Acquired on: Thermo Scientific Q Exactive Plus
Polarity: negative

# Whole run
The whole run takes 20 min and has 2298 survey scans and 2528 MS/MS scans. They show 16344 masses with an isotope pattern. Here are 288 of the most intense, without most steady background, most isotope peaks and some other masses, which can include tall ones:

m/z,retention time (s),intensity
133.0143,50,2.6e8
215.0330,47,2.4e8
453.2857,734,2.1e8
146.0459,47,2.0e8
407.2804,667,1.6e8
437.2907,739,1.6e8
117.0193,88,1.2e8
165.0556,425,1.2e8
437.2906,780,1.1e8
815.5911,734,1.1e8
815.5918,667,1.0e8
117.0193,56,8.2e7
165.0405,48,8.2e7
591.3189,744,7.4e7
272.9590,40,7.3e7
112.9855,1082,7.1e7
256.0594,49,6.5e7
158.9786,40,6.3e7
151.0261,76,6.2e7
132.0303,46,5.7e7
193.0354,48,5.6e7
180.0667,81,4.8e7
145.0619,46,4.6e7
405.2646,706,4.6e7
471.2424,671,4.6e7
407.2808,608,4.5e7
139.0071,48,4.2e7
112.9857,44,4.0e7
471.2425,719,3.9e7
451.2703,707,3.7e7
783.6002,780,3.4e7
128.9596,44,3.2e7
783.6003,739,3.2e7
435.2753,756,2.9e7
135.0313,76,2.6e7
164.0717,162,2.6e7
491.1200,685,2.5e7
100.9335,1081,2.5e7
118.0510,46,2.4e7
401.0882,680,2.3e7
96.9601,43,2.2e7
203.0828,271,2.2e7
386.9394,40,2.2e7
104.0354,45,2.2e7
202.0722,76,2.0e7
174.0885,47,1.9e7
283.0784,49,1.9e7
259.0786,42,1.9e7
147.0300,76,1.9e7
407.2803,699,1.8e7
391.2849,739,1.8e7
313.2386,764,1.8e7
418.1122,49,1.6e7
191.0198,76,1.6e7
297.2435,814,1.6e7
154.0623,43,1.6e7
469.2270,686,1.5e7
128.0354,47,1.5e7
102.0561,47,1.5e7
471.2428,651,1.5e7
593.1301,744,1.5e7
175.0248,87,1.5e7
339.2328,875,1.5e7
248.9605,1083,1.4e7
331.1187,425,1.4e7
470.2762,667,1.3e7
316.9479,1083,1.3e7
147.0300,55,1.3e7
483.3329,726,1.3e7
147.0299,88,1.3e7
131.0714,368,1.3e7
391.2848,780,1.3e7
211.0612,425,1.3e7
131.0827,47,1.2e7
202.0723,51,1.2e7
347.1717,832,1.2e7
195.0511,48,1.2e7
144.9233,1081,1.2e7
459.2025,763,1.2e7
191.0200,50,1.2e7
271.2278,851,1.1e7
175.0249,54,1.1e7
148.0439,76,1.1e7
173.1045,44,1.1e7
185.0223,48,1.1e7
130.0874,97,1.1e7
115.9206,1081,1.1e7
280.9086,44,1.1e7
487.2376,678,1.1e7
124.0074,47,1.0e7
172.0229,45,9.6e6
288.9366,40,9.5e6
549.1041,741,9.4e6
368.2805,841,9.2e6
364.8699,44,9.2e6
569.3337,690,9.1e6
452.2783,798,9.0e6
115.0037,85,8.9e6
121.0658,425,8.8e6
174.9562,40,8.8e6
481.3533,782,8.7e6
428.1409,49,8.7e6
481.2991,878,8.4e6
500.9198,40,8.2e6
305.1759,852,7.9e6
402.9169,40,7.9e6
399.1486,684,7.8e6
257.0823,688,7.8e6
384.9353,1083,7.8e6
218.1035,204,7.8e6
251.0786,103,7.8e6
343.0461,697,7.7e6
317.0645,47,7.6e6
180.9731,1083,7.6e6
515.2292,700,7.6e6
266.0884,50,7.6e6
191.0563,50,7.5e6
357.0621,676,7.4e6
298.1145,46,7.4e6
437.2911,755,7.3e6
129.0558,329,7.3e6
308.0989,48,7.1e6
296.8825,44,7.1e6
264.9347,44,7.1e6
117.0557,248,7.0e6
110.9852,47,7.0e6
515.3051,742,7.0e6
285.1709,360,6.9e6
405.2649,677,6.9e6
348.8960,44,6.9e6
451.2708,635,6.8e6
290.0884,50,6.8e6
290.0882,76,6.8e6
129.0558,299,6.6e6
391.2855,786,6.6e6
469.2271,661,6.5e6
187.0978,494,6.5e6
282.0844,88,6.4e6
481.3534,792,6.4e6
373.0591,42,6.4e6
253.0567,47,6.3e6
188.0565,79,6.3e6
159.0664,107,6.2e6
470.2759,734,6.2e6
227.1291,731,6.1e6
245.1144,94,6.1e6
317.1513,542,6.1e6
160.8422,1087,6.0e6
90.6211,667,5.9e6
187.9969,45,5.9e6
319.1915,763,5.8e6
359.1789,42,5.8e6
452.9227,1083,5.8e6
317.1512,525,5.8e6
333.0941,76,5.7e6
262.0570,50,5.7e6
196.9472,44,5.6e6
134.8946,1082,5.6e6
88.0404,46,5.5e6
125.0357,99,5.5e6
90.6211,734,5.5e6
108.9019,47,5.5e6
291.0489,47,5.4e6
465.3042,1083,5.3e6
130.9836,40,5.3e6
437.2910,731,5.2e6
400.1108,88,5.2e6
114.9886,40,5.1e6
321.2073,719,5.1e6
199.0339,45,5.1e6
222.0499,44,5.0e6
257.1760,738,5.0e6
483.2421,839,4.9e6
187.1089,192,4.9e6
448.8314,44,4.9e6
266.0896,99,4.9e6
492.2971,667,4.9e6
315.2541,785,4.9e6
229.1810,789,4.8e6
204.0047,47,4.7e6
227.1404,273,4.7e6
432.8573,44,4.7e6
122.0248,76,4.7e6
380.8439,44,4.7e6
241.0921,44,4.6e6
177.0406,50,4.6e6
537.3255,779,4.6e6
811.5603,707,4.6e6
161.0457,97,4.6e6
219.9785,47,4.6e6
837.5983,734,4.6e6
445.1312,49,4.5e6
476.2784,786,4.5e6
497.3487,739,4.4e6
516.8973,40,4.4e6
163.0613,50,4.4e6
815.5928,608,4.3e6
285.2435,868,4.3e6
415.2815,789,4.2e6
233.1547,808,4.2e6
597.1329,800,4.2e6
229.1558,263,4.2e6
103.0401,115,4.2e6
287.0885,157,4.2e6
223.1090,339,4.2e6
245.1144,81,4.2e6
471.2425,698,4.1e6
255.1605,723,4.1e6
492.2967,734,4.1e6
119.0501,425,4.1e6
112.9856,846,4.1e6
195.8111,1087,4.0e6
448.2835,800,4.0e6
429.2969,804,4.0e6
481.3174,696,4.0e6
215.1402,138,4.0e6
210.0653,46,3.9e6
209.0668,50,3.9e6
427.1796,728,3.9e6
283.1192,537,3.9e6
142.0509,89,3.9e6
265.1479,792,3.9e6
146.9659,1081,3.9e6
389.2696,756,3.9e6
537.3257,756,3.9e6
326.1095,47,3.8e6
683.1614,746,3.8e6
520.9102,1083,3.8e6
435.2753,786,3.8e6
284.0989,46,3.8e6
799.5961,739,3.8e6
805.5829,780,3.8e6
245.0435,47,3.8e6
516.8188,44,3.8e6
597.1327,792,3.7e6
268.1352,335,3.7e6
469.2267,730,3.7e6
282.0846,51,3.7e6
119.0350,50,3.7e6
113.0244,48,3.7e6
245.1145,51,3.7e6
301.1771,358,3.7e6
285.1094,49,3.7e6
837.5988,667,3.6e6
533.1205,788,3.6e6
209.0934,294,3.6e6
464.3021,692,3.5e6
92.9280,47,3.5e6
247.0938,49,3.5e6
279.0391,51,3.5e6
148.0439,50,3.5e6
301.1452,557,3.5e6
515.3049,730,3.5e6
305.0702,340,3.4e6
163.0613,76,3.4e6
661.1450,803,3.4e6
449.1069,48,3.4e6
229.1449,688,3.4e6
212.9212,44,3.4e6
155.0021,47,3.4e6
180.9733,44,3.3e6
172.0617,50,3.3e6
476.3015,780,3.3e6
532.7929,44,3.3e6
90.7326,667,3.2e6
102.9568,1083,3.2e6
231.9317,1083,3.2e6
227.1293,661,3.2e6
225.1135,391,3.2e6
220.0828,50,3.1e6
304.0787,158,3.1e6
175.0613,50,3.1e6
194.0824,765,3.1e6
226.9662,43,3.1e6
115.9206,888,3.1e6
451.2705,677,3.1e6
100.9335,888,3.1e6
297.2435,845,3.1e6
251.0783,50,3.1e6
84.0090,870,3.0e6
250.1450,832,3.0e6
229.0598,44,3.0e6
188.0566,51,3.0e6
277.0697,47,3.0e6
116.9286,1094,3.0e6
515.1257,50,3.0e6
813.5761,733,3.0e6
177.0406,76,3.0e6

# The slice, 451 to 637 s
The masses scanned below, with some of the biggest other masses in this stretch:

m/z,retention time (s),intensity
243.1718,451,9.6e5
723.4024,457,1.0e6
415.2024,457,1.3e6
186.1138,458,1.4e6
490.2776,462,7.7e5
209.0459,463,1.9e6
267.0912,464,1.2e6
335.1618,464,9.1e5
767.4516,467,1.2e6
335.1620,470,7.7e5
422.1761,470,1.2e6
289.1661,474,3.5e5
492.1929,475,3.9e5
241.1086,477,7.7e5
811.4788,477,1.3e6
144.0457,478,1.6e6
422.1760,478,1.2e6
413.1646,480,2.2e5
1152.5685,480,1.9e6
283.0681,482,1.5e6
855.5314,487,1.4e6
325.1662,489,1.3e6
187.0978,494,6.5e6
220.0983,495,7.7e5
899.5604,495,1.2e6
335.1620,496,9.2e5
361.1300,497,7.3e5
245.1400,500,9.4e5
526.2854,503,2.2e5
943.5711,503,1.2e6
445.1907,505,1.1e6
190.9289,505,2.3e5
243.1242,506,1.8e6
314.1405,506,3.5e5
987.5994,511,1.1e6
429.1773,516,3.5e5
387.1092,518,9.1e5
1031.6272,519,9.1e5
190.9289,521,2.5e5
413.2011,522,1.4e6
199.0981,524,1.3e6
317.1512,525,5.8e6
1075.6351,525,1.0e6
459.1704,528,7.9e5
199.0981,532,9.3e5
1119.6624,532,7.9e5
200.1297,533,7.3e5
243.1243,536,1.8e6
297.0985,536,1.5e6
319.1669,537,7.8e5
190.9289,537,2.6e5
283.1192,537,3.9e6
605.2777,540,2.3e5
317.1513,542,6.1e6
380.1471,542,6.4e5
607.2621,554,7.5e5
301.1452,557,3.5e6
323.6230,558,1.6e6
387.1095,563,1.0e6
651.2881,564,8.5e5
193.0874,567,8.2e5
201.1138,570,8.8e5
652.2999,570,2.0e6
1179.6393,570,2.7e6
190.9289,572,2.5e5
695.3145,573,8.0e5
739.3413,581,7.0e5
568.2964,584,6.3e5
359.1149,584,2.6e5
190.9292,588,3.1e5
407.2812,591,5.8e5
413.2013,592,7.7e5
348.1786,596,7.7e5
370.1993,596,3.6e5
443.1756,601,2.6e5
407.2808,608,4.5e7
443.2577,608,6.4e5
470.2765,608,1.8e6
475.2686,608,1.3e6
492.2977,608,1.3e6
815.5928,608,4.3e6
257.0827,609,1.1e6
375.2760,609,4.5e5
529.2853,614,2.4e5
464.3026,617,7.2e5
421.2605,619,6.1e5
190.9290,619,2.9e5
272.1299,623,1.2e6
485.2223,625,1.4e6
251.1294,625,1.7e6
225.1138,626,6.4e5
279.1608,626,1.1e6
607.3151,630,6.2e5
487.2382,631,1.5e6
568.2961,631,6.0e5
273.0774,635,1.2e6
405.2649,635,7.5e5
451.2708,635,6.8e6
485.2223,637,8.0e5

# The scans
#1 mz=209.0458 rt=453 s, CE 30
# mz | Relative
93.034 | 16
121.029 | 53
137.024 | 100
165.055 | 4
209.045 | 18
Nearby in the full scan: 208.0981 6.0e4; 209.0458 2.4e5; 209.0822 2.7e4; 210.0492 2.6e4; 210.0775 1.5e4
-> Ion C10H9O5-, likely [M-H]- of C10H10O5; structure open. Likely class: Benzene and substituted derivatives.
Chance of each structure for C10H10O5 [M-H]-:
  4-[(2-hydroxyethoxy)carbonyl]benzoic acid, O=C(O)c1ccc(C(=O)OCCO)cc1 (0.23)
  2-ethylperoxycarbonylbenzoic acid, CCOOC(=O)c1ccccc1C(=O)O (0.09)
  2-hydroxypropanoyl benzenecarboperoxoate, CC(O)C(=O)OOC(=O)c1ccccc1 (0.05)
  O=C1OCCOC(O)(O)c2ccc1cc2 (0.05)
  4-ethylperoxycarbonylbenzoic acid, CCOOC(=O)c1ccc(C(=O)O)cc1 (0.04)
  not listed (0.54)
Fragment ions:
  93.034: C6H5O- loss of C4H4O4
  121.029: C7H5O2- loss of C3H4O3
  137.024: C7H5O3- loss of C3H4O2
  165.055: C9H9O3- loss of CO2
  209.045: C10H9O5- precursor

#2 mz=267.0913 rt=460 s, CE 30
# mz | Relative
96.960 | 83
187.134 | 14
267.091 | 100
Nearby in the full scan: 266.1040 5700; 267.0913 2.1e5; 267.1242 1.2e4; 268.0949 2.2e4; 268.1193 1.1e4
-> Ion C10H19O6S-, likely [M-H]- of C10H20O6S; structure open.
Fragment ions:
  96.960: HO4S- loss of C10H18O2
  187.134: C10H19O3- loss of SO3
  267.091: C10H19O6S- precursor

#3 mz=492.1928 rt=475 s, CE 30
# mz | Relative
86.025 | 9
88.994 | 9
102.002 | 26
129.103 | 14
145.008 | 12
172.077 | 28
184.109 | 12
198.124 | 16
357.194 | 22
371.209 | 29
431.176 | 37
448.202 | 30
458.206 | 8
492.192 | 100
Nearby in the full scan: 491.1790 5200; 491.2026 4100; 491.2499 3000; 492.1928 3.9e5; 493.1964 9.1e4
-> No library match. Ranked ion formulas (unconfirmed): C25H29F3N3O2S- 0.53. The first would be C25H30F3N3O2S as [M-H]-. Under C25H29F3N3O2S-: fragments: 458.206 C25H27F3N3O2-, 448.202 C24H29F3N3S-, 431.176 C24H26F3N2S-, 198.124 C9H16N3O2-, 184.109 C8H14N3O2-, 172.077 C11H10NO-, 145.008 C4H5N2O2S-, 129.103 C6H13N2O-, 102.002 C3H4NOS-, 86.025 C3H4NO2-. Precursor loses CO2 to 448.202.

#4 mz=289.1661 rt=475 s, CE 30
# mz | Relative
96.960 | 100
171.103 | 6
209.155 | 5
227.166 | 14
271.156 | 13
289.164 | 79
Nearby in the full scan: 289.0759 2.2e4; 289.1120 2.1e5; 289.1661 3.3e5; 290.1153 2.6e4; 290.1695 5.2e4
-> Tentative composition C14H25O6-.

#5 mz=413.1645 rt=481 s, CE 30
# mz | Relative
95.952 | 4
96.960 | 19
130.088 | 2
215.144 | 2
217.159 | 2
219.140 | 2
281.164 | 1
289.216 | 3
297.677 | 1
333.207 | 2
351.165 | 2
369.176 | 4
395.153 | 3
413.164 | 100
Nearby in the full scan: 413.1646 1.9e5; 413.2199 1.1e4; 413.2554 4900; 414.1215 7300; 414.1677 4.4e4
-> Tentative composition C20H29O7S-.
Chance of each structure for C20H30O7S [M-H]-:
  CC1(CCOS(=O)(=O)O)CCC2(O)C(=CC3OC(=O)C4(C)CCCC2(C)C34)C1 (0.16)
  not listed (0.84)
Fragment ions:
  96.960: HO4S-
  215.144: C15H19O- loss of C5H10O6S
  217.159: C15H21O- loss of C5H8O6S
  219.140: C14H19O2- loss of C6H10O5S
  289.216: C19H29O2- loss of CO5S
  333.207: C20H29O4- loss of SO3
  395.153: C20H27O6S- loss of H2O
  413.164: C20H29O7S- precursor

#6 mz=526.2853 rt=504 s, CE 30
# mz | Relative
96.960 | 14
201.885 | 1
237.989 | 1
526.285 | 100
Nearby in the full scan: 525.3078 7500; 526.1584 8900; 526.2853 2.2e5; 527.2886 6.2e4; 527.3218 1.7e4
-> Ion C27H44NO7S-, likely [M-H]- of C27H45NO7S; structure open.
Fragment ions:
  96.960: HO4S-
  526.285: C27H44NO7S- precursor

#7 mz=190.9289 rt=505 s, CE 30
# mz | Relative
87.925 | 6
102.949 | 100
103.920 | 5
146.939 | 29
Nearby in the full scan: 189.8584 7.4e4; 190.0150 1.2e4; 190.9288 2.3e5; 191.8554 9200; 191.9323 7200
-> Reads as inorganic or metal-containing ion.

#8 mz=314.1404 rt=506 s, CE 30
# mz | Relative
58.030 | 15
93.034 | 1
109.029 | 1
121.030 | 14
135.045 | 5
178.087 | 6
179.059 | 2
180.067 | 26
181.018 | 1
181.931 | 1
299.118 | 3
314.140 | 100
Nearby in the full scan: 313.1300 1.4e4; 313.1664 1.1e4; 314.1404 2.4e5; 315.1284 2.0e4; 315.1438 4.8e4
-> Tentative composition C18H20NO4-.
Fragment ions:
  58.030: C2H4NO-
  93.034: C6H5O-
  109.029: C6H5O2-
  121.030: C7H5O2- loss of C11H15NO2
  135.045: C8H7O2- loss of C10H13NO2
  178.087: C10H12NO2- loss of C8H8O2
  180.067: C9H10NO3- loss of C9H10O
  314.140: C18H20NO4- precursor

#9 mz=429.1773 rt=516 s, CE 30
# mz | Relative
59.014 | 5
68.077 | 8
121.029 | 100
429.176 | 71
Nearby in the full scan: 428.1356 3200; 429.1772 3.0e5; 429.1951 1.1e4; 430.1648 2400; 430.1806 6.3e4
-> Tentative composition C20H29O10-. The call may need more than this one scan.
Chance of each structure for C20H30O10 [M-H]-:
  O=C(O)c1ccc(C(=O)OCCOCCOCCOCCOCCOCCO)cc1 (in silico) (0.10)
  not listed (0.90)
Fragment ions:
  59.014: C2H3O2-
  121.029: C7H5O2-
  429.176: C20H29O10- precursor

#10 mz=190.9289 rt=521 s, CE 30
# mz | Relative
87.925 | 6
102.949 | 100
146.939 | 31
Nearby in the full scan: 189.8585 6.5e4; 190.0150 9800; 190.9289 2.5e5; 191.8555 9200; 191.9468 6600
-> Reads as inorganic or metal-containing ion.

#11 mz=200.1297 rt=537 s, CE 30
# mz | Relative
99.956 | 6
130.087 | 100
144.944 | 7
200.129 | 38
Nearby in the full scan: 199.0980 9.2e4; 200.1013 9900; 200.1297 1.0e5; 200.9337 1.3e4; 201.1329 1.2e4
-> Ion C10H18NO3-, likely [M-H]- of C10H19NO3; structure open. Likely class: Carboxylic acids and derivatives.
Chance of each structure for C10H19NO3 [M-H]-:
  C4:0 N-Acyl Leucine, CCCC(=O)NC(CC(C)C)C(=O)O (0.14)
  N-butyryl-isoleucine, CCCC(=O)NC(C(=O)O)C(C)CC (0.04)
  not listed (0.82)
Fragment ions:
  130.087: C6H12NO2- loss of C4H6O
  200.129: C10H18NO3- precursor

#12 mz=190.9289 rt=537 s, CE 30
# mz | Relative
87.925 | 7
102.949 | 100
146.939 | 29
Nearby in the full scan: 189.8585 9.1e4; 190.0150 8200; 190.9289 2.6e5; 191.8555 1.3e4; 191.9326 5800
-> Reads as inorganic or metal-containing ion.

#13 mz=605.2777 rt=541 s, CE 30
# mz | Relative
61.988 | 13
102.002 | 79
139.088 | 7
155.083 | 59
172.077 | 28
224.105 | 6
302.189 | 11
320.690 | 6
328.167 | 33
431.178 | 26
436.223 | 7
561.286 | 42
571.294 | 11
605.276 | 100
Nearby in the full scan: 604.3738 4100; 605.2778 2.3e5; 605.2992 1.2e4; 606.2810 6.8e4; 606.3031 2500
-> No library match. No formula scored well. Precursor loses CO2 to 561.286.

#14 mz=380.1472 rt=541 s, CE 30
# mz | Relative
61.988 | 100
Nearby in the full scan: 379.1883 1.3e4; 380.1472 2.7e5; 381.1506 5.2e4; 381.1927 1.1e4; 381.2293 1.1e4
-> Tentative composition C17H22N3O7-. A better scan would help confirm this.

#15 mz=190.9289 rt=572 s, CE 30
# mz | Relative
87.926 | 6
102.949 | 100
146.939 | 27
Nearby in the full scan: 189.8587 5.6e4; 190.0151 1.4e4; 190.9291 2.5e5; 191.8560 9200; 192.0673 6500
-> Reads as inorganic or metal-containing ion.

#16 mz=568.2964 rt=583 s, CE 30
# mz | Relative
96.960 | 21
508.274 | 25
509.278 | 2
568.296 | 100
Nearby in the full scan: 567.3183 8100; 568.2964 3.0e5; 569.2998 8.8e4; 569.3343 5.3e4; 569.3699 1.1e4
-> Tentative composition C29H46NO8S-.
Fragment ions:
  96.960: HO4S-
  508.274: C27H42NO6S- loss of C2H4O2
  568.296: C29H46NO8S- precursor

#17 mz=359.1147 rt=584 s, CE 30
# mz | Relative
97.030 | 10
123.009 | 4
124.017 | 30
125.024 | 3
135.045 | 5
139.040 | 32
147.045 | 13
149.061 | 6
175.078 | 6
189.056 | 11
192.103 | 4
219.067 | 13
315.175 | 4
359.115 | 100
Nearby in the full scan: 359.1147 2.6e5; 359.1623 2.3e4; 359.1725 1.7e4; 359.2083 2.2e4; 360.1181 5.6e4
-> Tentative composition C19H19O7-.
Fragment ions:
  97.030: C5H5O2-
  124.017: C6H4O3-•
  125.024: C6H5O3-
  135.045: C8H7O2-
  139.040: C7H7O3-
  147.045: C9H7O2-
  149.061: C9H9O2-
  189.056: C11H9O3- loss of C8H10O4
  219.067: C12H11O4- loss of C7H8O3
  359.115: C19H19O7- precursor

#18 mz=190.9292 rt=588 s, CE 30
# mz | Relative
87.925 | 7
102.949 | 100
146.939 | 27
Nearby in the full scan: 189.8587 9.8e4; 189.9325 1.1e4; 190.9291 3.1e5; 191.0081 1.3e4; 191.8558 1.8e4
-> Reads as inorganic or metal-containing ion.

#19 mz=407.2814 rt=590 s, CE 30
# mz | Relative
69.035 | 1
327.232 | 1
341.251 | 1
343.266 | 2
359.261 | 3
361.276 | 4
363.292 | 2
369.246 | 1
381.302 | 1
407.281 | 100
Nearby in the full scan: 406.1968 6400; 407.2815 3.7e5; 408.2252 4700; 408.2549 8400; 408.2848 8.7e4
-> The ion is C24H39O5-.

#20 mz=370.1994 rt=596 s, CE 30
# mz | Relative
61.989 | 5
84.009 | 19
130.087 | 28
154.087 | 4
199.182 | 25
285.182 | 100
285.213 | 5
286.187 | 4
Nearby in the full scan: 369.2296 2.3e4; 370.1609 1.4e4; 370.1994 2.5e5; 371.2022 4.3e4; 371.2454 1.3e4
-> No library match. Ranked ion formulas (unconfirmed): C17H28N3O6- 0.22.

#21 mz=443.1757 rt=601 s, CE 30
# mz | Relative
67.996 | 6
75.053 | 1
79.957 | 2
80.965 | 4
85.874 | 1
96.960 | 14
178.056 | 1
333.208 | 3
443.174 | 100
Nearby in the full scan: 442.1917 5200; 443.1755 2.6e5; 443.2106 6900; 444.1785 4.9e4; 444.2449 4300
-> The ion is C21H31O8S-. Likely class: Steroids and steroid derivatives.
Fragment ions:
  80.965: HO3S-
  96.960: HO4S-
  333.208: C20H29O4- loss of CH2O4S
  443.174: C21H31O8S- precursor

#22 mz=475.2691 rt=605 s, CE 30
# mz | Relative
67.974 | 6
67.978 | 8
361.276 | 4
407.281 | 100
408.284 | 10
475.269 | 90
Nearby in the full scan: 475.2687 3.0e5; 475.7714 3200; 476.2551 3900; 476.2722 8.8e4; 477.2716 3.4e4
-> The ion is C25H40NaO7-. This ion alone may not settle the call.
Fragment ions:
  361.276: C23H37O3- loss of C2H3NaO4
  407.281: C24H39O5- loss of CHNaO2
  475.269: C25H40NaO7- precursor

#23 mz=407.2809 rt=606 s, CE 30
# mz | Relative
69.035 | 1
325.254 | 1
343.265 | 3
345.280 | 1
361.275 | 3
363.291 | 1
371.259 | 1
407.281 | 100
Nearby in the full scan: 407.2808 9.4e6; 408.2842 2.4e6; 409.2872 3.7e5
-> The ion is C24H39O5-.
Fragment ions:
  69.035: C4H5O-
  325.254: C23H33O-
  343.265: C23H35O2- loss of CH2O2 + H2O
  345.280: C23H37O2- loss of CH2O3
  361.275: C23H37O3- loss of CH2O2
  363.291: C23H39O3- loss of CO2
  371.259: C24H35O3- loss of 2 H2O
  407.281: C24H39O5- precursor

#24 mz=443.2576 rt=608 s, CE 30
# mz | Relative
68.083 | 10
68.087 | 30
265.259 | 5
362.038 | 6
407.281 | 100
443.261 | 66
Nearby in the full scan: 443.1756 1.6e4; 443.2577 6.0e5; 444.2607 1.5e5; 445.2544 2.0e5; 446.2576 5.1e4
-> Comes out with scan 23, and the two masses fit one molecule, C24H40O5, as [M-H]- there and [M+Cl]- here. Going by this scan only: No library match. Ranked ion formulas (unconfirmed): C24H40ClO5- 0.13. Precursor loses HCl to 407.281.

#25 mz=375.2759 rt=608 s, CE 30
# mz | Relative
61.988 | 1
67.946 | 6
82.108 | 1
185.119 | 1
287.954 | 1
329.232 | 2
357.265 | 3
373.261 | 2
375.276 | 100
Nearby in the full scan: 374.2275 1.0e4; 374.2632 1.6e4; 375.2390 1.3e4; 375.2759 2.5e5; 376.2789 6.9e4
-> Tentative composition C20H39O6-.

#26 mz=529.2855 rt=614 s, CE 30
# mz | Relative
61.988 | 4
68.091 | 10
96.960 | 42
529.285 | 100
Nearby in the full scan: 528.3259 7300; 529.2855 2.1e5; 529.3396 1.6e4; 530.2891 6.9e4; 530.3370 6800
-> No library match. Ranked ion formulas (unconfirmed): C28H41N4O4S- 0.16.

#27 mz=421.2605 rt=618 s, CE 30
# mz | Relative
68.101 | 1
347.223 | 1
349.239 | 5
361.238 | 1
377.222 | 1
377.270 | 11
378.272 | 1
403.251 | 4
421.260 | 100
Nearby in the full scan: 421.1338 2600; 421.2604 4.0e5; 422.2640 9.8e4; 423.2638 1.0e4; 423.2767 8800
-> The ion is C24H37O6-.
Fragment ions:
  347.223: C21H31O4- loss of C3H6O2
  349.239: C21H33O4- loss of C3H4O2
  361.238: C22H33O4- loss of C2H4O2
  377.270: C23H37O4- loss of CO2
  421.260: C24H37O6- precursor

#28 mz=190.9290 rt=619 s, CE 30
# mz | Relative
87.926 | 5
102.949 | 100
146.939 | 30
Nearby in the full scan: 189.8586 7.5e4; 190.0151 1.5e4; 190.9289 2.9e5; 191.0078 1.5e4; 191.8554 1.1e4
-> Reads as inorganic or metal-containing ion.

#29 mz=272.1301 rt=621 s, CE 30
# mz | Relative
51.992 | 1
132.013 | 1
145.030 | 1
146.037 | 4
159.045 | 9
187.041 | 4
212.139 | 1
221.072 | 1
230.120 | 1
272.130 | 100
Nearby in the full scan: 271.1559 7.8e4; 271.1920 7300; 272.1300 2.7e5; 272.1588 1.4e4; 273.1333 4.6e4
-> Ion C16H18NO3-, likely [M-H]- of C16H19NO3; structure open.
Chance of each structure for C16H19NO3 [M-H]-:
  O=C(C=CC=Cc1ccc(O)c(O)c1)N1CCCCC1 (0.24)
  not listed (0.76)
Fragment ions:
  145.030: C9H5O2- loss of C7H13NO
  146.037: C9H6O2-•
  159.045: C10H7O2- loss of C6H11NO
  272.130: C16H18NO3- precursor

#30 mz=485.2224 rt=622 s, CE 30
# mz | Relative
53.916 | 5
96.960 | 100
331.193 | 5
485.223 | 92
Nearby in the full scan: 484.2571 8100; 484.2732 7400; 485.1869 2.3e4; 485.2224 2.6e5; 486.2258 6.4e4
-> Ion C24H37O8S-, likely [M-H]- of C24H38O8S; structure open.
Chance of each structure for C24H38O8S [M-H]-:
  CC(CCC(=O)O)C1CCC2C3C(OS(=O)(=O)O)CC4CC(=O)CCC4(C)C3CC(O)C12C (0.23)
  CC(CCC(=O)O)C1CCC2C3C(O)CC4CC(OS(=O)(=O)O)CCC4(C)C3CC(=O)C12C (in silico) (0.05)
  not listed (0.72)
Fragment ions:
  96.960: HO4S-
  485.223: C24H37O8S- precursor

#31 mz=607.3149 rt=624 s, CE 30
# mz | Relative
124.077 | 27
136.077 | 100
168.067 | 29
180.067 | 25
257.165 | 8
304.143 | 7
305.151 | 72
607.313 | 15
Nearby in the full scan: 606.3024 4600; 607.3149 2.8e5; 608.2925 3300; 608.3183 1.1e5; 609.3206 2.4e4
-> Ion C33H43N4O7-, likely [M-H]- of C33H44N4O7; structure open.
Fragment ions:
  124.077: C7H10NO-
  136.077: C8H10NO-
  168.067: C8H10NO3-
  180.067: C9H10NO3-
  257.165: C16H21N2O-
  305.151: C16H21N2O4-
  607.313: C33H43N4O7- precursor

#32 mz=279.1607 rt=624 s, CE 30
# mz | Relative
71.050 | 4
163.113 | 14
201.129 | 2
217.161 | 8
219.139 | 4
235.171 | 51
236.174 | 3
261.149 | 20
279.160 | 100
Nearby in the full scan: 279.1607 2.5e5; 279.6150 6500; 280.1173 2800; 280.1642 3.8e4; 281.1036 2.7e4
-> The ion is C16H23O4-.
Fragment ions:
  71.050: C4H7O-
  163.113: C11H15O- loss of C5H8O3
  201.129: C14H17O- loss of C2H6O3
  219.139: C14H19O2- loss of C2H4O2
  235.171: C15H23O2- loss of CO2
  261.149: C16H21O3- loss of H2O
  279.160: C16H23O4- precursor

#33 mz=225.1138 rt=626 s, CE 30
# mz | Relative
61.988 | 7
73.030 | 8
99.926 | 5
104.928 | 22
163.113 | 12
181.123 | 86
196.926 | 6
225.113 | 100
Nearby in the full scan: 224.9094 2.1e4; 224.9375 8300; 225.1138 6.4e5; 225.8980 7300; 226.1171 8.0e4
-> Ion C12H17O4-, likely [M-H]- of C12H18O4; structure open.
Chance of each structure for C12H18O4 [M-H]-:
  2,9-dimethyldec-5-ynedioic acid, CC(CCC#CCCC(C)C(=O)O)C(=O)O (0.15)
  not listed (0.85)
Fragment ions:
  73.030: C3H5O2- loss of C9H12O2
  163.113: C11H15O- loss of CH2O3
  181.123: C11H17O2- loss of CO2
  225.113: C12H17O4- precursor

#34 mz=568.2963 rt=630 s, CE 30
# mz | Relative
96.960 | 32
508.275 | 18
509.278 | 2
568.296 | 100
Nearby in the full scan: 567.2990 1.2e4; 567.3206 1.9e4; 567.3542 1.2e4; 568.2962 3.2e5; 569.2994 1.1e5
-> Tentative composition C29H46NO8S-.
Fragment ions:
  96.960: HO4S-
  508.275: C27H42NO6S- loss of C2H4O2
  568.296: C29H46NO8S- precursor

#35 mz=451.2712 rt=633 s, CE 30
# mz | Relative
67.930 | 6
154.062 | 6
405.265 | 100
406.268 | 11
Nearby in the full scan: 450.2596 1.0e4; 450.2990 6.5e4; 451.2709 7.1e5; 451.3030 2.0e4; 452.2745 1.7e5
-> The ion is C25H39O7-. Likely class: Steroids and steroid derivatives.
Fragment ions:
  405.265: C24H37O5- loss of CH2O2

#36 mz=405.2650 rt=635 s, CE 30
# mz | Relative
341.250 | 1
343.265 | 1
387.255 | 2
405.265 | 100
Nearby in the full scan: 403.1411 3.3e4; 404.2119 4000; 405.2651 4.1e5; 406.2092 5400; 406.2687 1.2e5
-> Ion C24H37O5-, likely [M-H]- of C24H38O5; structure open.
Chance of each structure for C24H38O5 [M-H]-:
  CCCC(C)C1C(O)(O)CC2C3CCC4CCCCC4(C(=O)O)C3CC(=O)C21C (0.07)
  CC(CCC(=O)O)C1CCC2C3C(CCC12C)C1(C)CCC(O)CC1(O)C3C=O (0.05)
  CC(CCC(=O)O)C1CCC2C3C(=CC(O)C12C)C1(C)CCC(O)CC1CC3O (0.05)
  CC(CCC(=O)O)C1CCC2C3CCC4CC(O)CCC4(C)C3C(O)C(=O)C12C (0.03)
  not listed (0.80)
Fragment ions:
  343.265: C23H35O2- loss of CH2O3
  387.255: C24H35O4- loss of H2O
  405.265: C24H37O5- precursor

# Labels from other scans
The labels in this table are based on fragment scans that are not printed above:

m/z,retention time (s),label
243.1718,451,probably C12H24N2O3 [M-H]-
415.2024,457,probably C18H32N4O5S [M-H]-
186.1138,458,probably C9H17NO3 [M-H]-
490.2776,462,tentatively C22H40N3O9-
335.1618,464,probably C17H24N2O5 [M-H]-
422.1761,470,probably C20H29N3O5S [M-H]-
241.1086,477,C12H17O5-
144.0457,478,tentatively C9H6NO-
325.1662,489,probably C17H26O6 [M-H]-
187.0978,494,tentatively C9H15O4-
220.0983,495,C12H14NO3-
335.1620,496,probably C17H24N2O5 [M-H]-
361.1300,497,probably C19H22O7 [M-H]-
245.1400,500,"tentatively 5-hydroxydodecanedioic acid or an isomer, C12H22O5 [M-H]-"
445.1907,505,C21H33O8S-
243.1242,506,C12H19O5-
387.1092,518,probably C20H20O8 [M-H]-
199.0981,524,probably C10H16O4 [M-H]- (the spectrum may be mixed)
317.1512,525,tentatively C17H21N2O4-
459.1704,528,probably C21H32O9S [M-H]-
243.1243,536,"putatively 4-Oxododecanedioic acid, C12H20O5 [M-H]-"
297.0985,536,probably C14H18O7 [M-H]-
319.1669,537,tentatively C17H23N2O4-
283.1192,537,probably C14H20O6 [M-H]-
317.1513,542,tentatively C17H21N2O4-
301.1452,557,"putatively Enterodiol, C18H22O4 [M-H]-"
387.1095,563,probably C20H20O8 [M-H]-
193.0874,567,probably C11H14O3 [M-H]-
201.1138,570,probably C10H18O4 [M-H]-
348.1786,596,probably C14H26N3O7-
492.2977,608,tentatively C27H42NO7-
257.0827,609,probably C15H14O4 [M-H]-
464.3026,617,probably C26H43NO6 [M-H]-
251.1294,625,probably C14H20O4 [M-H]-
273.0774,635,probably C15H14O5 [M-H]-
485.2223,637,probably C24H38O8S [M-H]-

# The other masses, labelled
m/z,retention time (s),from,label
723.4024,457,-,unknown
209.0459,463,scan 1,probably C10H10O5 [M-H]-
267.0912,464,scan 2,probably C10H20O6S [M-H]-
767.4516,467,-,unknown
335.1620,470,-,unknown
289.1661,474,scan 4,tentatively C14H25O6-
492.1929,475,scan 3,unknown
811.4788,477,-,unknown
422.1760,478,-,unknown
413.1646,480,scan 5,tentatively C20H29O7S-
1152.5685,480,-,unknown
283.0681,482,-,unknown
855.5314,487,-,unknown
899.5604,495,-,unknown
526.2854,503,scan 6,probably C27H45NO7S [M-H]-
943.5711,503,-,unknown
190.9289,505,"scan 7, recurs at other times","probably an inorganic or metal-containing ion (perhaps background, or a peak's tail)"
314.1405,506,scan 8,tentatively C18H20NO4-
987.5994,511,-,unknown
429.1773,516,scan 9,tentatively C20H29O10-
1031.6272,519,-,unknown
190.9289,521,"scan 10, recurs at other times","probably an inorganic or metal-containing ion (perhaps background, or a peak's tail)"
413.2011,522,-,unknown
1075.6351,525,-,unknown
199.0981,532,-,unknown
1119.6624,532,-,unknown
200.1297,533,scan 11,probably C10H19NO3 [M-H]-
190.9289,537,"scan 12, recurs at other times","probably an inorganic or metal-containing ion (perhaps background, or a peak's tail)"
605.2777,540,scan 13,unknown
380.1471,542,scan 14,tentatively C17H22N3O7-
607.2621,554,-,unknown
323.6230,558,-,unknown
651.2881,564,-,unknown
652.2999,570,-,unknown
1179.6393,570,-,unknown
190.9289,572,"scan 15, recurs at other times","probably an inorganic or metal-containing ion (perhaps background, or a peak's tail)"
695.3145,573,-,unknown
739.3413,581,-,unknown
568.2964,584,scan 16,tentatively C29H46NO8S-
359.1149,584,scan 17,tentatively C19H19O7-
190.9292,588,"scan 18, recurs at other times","probably an inorganic or metal-containing ion (perhaps background, or a peak's tail)"
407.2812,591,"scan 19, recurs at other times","probably C24H39O5- (perhaps background, or a peak's tail)"
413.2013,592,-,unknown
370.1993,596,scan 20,unknown
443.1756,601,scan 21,C21H31O8S-
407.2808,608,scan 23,"C24H39O5-, which with 443.2577, 470.2765 and 475.2686 fits [M-H]- of C24H40O5"
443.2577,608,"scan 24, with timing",probably [M+Cl]- of the molecule that gives 407.2808 (C24H40O5)
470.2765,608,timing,probably [M+NO3]- of the molecule that gives 407.2808 (C24H40O5)
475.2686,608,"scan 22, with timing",probably [M-H+HCOONa]- of the molecule that gives 407.2808 (C24H40O5)
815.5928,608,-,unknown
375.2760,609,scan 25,tentatively C20H39O6-
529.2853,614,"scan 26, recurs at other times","unknown (perhaps background, or a peak's tail)"
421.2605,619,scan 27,C24H37O6-
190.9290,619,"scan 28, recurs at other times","probably an inorganic or metal-containing ion (perhaps background, or a peak's tail)"
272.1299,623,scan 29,probably C16H19NO3 [M-H]-
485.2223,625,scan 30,probably C24H38O8S [M-H]-
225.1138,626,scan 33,probably C12H18O4 [M-H]-
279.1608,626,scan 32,C16H23O4-
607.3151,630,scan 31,probably C33H44N4O7 [M-H]-
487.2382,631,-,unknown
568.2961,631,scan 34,tentatively C29H46NO8S-
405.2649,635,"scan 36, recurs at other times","probably C24H38O5 [M-H]- (perhaps background, or a peak's tail)"
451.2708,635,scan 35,C25H39O7-

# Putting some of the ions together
- At 608 s, 4 masses probably come from one molecule, C24H40O5: 407.2808 [M-H]-, 443.2577 [M+Cl]-, 470.2765 [M+NO3]- and 475.2686 [M-H+HCOONa]-.